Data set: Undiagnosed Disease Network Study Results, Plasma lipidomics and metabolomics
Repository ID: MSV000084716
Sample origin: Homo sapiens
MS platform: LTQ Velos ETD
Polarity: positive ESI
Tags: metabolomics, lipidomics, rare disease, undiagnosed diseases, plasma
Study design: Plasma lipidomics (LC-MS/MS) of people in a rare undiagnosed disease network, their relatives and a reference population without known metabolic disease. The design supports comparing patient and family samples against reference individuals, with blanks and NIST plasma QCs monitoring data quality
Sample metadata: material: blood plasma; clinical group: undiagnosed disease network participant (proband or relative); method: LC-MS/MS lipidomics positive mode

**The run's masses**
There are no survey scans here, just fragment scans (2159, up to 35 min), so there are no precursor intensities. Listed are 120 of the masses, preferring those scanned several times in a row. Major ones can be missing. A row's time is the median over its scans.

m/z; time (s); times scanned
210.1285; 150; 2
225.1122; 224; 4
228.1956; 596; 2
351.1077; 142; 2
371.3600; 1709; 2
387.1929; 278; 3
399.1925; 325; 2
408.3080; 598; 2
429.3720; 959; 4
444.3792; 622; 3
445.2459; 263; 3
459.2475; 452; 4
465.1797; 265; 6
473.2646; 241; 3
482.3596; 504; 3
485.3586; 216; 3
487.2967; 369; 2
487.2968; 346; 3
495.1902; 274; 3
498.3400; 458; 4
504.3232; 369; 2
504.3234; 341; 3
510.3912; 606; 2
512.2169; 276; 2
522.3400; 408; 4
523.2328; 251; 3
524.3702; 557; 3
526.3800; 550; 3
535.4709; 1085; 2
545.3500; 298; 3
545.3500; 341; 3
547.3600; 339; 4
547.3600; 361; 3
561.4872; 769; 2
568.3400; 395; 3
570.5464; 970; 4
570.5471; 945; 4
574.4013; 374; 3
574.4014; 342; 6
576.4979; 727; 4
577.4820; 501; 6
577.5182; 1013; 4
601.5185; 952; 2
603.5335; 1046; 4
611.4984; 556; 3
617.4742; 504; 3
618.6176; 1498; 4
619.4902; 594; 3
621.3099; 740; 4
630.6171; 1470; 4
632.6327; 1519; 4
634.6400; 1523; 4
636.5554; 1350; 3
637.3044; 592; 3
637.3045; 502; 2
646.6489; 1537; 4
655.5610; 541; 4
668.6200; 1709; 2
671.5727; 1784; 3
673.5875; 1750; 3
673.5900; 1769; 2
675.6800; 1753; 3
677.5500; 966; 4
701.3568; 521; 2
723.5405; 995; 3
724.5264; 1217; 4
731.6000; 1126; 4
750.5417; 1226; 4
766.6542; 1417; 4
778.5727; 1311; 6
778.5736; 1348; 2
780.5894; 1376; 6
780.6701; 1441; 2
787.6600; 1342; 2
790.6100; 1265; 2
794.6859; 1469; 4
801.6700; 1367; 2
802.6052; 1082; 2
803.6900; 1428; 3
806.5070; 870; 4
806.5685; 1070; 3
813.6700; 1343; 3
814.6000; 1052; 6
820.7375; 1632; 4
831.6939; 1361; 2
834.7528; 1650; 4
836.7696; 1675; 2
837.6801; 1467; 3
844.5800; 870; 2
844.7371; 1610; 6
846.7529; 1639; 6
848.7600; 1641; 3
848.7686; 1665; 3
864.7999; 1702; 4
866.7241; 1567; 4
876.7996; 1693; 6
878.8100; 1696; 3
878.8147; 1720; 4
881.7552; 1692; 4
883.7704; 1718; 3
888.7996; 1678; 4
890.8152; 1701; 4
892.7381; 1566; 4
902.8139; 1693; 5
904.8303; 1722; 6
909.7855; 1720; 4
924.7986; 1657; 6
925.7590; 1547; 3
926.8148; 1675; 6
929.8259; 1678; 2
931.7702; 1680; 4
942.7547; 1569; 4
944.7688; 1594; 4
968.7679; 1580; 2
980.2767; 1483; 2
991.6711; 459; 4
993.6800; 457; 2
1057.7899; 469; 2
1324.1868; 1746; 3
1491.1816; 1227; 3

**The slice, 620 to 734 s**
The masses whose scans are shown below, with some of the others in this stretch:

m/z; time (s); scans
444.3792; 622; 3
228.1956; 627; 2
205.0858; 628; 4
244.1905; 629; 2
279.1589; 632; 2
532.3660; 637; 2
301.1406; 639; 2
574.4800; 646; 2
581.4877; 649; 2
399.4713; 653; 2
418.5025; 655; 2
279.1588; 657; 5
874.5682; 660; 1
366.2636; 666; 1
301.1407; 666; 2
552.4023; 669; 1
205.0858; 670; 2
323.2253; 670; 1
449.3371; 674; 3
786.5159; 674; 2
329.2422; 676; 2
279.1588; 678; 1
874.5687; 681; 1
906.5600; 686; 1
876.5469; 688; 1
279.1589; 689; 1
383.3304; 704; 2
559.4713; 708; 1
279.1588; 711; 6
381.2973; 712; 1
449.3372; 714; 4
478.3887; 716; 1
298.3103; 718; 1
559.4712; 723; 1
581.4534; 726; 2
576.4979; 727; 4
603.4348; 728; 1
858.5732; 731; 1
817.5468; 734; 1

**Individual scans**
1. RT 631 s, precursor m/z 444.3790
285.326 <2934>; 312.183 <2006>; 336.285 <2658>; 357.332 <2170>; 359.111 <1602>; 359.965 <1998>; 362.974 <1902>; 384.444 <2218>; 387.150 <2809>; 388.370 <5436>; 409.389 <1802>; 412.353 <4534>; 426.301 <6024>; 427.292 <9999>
Neutral losses: CH4O to 412.353.

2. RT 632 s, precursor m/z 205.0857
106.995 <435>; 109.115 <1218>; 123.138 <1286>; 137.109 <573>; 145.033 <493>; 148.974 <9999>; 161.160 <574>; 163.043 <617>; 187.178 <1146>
Ion formula probably C12H13O3+. A better scan would help confirm this. Some main peaks are unassigned, so the spectrum may be mixed.

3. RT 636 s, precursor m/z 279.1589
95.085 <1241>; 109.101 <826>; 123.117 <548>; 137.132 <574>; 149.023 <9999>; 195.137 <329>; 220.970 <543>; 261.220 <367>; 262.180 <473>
Likely formula C16H22O4 ([M+H]+, ion C16H23O4+).
Annotated peaks:
  149.023: C8H5O3+
  137.132: C10H17+
  123.117: C9H15+
  109.101: C8H13+
  95.085: C7H11+

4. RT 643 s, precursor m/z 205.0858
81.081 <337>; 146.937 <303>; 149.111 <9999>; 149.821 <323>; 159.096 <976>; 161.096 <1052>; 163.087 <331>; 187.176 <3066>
Ion formula probably C12H13O3+. A better scan would help confirm this. Some main peaks are unassigned, so the spectrum may be mixed.

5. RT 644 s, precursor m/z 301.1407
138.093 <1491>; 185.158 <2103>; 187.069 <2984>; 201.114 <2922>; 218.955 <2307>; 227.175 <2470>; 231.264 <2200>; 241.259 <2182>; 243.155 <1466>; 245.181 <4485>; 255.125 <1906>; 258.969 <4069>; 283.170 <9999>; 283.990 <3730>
Ion formula probably C16H22NaO4+. A better scan would help confirm this. Some main peaks are unassigned, so the spectrum may be mixed.

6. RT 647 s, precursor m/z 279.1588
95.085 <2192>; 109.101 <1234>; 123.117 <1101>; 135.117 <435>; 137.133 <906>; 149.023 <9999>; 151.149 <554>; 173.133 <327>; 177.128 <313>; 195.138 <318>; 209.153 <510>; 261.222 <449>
Likely formula C16H22O4 ([M+H]+, ion C16H23O4+). Class: Benzene and substituted derivatives.
Annotated peaks:
  209.153: C13H21O2+
  151.149: C11H19+
  149.023: C8H5O3+
  137.133: C10H17+
  135.117: C10H15+
  123.117: C9H15+
  109.101: C8H13+
  95.085: C7H11+

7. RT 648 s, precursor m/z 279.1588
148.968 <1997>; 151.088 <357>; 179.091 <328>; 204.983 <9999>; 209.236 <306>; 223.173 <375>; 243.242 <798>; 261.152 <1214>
Composition C16H23O4+; not identified further. A better scan would help confirm this. Some main peaks are unassigned, so the spectrum may be mixed.

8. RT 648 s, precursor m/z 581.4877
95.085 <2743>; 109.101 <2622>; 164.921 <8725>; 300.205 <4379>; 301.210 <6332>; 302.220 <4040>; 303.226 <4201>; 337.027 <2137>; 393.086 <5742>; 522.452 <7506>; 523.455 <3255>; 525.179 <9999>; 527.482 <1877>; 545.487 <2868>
Low-mass fragments fit 109.101 C8H13+, 95.085 C7H11+.

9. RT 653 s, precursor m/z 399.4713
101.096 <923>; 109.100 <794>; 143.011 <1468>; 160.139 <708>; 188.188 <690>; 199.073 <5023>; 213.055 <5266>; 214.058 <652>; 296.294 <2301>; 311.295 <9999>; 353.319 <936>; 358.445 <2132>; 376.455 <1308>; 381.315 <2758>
Low-mass fragments fit 101.096 C6H13O+.

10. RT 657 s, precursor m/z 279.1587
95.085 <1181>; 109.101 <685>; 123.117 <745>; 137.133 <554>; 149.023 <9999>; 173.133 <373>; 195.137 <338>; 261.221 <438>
[M+H]+ of C16H22O4; a weak lead is Dibutyl phthalate, CCCCOC(=O)c1ccccc1C(=O)OCCCC or something close to it. Class: Benzene and substituted derivatives.
Annotated peaks:
  149.023: C8H5O3+
  137.133: C10H17+
  123.117: C9H15+
  109.101: C8H13+
  95.085: C7H11+

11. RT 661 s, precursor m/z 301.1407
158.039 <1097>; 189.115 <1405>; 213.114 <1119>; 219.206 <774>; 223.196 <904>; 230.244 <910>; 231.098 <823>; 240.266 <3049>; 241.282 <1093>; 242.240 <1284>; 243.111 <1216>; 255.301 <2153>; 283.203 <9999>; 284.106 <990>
Composition C16H22NaO4+; not identified further. Another ion of the same compound would help confirm this. Some main peaks are unassigned, so the spectrum may be mixed.

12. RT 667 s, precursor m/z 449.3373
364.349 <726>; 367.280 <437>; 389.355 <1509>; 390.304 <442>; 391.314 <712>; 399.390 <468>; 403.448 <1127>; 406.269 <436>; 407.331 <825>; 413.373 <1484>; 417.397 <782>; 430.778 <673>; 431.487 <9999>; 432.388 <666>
Ion formula probably C26H45N2O4+. A better scan would help confirm this. Some main peaks are unassigned, so the spectrum may be mixed.

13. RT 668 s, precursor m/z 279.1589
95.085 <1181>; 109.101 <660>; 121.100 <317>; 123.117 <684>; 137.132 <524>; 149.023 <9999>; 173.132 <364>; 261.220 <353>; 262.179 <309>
[M+H]+ of C16H22O4; a weak lead is Dibutyl phthalate, CCCCOC(=O)c1ccccc1C(=O)OCCCC or something close to it.
Annotated peaks:
  149.023: C8H5O3+
  137.132: C10H17+
  123.117: C9H15+
  109.101: C8H13+
  95.085: C7H11+

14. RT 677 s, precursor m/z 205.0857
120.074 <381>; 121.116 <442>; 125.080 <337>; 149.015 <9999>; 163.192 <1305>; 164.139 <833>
Ion formula probably C12H13O3+. A better scan would help confirm this. Some main peaks are unassigned, so the spectrum may be mixed.

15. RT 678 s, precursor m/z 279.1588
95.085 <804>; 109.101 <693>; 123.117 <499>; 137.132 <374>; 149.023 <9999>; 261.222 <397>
[M+H]+ of C16H22O4; a weak lead is Dibutyl phthalate, CCCCOC(=O)c1ccccc1C(=O)OCCCC or something close to it.
Annotated peaks:
  149.023: C8H5O3+
  123.117: C9H15+
  109.101: C8H13+
  95.085: C7H11+

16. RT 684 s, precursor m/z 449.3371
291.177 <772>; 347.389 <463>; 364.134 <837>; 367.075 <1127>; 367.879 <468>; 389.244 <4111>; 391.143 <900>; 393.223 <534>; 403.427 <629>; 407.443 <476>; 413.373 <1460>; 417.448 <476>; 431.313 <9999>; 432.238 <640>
Ion formula probably C26H45N2O4+. A better scan would help confirm this. Some main peaks are unassigned, so the spectrum may be mixed.

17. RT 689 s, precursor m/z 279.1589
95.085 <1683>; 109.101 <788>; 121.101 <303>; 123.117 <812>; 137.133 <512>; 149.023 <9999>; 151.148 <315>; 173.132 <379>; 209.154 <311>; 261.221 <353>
Likely formula C16H22O4 ([M+H]+, ion C16H23O4+).
Annotated peaks:
  149.023: C8H5O3+
  137.133: C10H17+
  123.117: C9H15+
  109.101: C8H13+
  95.085: C7H11+

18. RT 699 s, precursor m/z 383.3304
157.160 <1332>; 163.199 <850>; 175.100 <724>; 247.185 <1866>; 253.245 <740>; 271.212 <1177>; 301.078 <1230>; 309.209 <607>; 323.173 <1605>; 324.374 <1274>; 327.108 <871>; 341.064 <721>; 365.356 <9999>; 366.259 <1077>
Ion formula probably C27H43O+. A better scan would help confirm this.

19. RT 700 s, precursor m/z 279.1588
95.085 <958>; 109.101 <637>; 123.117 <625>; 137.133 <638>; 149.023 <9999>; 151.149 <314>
[M+H]+ of C16H22O4; a weak lead is Dibutyl phthalate, CCCCOC(=O)c1ccccc1C(=O)OCCCC or something close to it.
Annotated peaks:
  149.023: C8H5O3+
  137.133: C10H17+
  123.117: C9H15+
  109.101: C8H13+
  95.085: C7H11+

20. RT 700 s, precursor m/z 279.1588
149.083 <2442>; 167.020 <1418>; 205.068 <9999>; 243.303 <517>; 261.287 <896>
Composition C16H23O4+; not identified further. A better scan would help confirm this. Some main peaks are unassigned, so the spectrum may be mixed.

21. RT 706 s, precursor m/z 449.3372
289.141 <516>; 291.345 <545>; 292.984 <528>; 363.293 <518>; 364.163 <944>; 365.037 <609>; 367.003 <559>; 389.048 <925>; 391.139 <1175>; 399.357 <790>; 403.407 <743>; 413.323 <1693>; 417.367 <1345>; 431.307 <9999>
Ion formula probably C26H45N2O4+. A better scan would help confirm this.

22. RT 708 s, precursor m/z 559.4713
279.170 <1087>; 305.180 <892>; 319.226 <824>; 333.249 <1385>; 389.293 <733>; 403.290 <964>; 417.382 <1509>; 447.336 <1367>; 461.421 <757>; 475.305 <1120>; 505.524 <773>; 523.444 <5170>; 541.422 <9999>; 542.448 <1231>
Ion formula probably C36H63O4+. A better scan would help confirm this. Some main peaks are unassigned, so the spectrum may be mixed.

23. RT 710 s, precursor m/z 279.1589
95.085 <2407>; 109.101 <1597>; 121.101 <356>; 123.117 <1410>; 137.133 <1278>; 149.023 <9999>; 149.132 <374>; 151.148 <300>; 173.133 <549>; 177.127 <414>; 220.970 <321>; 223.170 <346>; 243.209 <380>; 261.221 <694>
Likely formula C16H22O4 ([M+H]+, ion C16H23O4+). Class: Benzene and substituted derivatives.
Annotated peaks:
  177.127: C12H17O+
  173.133: C13H17+
  149.023: C8H5O3+
  137.133: C10H17+
  123.117: C9H15+
  109.101: C8H13+
  95.085: C7H11+

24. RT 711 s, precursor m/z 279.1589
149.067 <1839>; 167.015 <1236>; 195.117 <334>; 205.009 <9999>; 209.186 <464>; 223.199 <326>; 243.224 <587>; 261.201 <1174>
Ion formula probably C16H23O4+. A better scan would help confirm this. Some main peaks are unassigned, so the spectrum may be mixed.

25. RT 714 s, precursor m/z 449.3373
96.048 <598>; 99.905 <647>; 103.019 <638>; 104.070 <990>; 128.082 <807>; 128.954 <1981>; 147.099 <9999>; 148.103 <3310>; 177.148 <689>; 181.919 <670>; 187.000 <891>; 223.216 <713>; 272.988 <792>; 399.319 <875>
Ion formula probably C26H45N2O4+. A better scan would help confirm this. Some main peaks are unassigned, so the spectrum may be mixed.

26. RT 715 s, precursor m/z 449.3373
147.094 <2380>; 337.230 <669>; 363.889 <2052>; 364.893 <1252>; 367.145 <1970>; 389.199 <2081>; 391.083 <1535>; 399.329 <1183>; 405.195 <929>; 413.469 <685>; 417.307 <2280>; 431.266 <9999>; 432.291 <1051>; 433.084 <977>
Ion formula probably C26H45N2O4+. A better scan would help confirm this. Some main peaks are unassigned, so the spectrum may be mixed.

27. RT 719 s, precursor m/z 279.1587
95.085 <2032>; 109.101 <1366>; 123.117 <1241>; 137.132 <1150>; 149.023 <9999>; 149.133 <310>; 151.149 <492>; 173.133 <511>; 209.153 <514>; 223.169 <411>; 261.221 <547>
Likely formula C16H22O4 ([M+H]+, ion C16H23O4+).
Annotated peaks:
  223.169: C14H23O2+
  209.153: C13H21O2+
  173.133: C13H17+
  151.149: C11H19+
  149.023: C8H5O3+
  137.132: C10H17+
  123.117: C9H15+
  109.101: C8H13+
  95.085: C7H11+

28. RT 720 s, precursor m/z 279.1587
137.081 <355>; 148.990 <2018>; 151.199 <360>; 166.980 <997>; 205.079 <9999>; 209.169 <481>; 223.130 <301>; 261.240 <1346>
Composition C16H23O4+; not identified further. A better scan would help confirm this. Some main peaks are unassigned, so the spectrum may be mixed.

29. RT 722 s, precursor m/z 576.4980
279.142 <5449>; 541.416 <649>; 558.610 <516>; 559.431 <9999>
Composition C36H66NO4+; not identified further. A better scan would help confirm this. Some main peaks are unassigned, so the spectrum may be mixed.

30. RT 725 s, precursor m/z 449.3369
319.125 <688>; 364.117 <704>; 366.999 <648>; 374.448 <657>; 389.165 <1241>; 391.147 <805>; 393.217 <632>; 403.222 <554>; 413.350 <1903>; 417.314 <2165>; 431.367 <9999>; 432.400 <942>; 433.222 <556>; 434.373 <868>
Ion formula probably C26H45N2O4+. A better scan would help confirm this. Some main peaks are unassigned, so the spectrum may be mixed.

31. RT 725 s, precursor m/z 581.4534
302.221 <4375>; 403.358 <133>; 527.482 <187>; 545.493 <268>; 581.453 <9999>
Ion formula probably C36H62NaO4+. Another ion of the same compound would help confirm this.

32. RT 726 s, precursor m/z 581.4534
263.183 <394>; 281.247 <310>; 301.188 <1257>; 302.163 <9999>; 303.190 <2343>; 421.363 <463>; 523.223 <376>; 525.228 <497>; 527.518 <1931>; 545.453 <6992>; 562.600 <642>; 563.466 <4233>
Ion formula probably C36H62NaO4+. Another ion of the same compound would help confirm this.

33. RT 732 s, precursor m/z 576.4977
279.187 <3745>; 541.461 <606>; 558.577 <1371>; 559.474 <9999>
Ion formula probably C36H66NO4+. A better scan would help confirm this.

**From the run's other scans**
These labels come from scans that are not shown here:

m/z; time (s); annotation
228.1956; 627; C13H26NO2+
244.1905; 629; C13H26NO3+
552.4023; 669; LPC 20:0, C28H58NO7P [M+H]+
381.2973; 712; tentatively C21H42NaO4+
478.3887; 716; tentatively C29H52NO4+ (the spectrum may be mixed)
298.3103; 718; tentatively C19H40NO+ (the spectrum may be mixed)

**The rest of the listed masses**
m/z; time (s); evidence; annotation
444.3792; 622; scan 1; unknown
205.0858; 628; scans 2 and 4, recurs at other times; tentatively C12H13O3+ (the spectrum may be mixed) (perhaps background, or a peak's tail)
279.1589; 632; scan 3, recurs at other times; probably C16H22O4 [M+H]+ (perhaps background, or a peak's tail)
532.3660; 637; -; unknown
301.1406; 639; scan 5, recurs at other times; tentatively C16H22NaO4+ (the spectrum may be mixed) (perhaps background, or a peak's tail)
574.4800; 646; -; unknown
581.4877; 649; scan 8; unknown
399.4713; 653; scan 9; unknown
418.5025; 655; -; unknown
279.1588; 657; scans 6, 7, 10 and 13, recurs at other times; tentatively Dibutyl phthalate or an isomer, C16H22O4 [M+H]+, usually a lab contaminant (perhaps background, or a peak's tail)
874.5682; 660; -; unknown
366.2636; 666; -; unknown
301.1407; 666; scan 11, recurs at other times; probably C16H22NaO4+ (the spectrum may be mixed) (perhaps background, or a peak's tail)
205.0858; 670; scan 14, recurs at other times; tentatively C12H13O3+ (the spectrum may be mixed) (perhaps background, or a peak's tail)
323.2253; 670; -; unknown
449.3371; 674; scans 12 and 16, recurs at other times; tentatively C26H45N2O4+ (the spectrum may be mixed) (perhaps background, or a peak's tail)
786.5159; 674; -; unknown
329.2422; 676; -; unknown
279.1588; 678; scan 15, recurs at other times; tentatively Dibutyl phthalate or an isomer, C16H22O4 [M+H]+, usually a lab contaminant (perhaps background, or a peak's tail)
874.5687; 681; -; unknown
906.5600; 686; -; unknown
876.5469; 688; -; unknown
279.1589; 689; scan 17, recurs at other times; probably C16H22O4 [M+H]+ (perhaps background, or a peak's tail)
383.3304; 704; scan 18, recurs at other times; tentatively C27H43O+ (perhaps background, or a peak's tail)
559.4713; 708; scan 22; tentatively C36H63O4+ (the spectrum may be mixed)
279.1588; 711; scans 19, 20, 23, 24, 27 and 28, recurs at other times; tentatively Dibutyl phthalate or an isomer, C16H22O4 [M+H]+, usually a lab contaminant (perhaps background, or a peak's tail)
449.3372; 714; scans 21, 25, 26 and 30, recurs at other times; tentatively C26H45N2O4+ (perhaps background, or a peak's tail)
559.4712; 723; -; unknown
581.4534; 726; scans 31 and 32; tentatively C36H62NaO4+
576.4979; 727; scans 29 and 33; probably C36H66NO4+ (the spectrum may be mixed)
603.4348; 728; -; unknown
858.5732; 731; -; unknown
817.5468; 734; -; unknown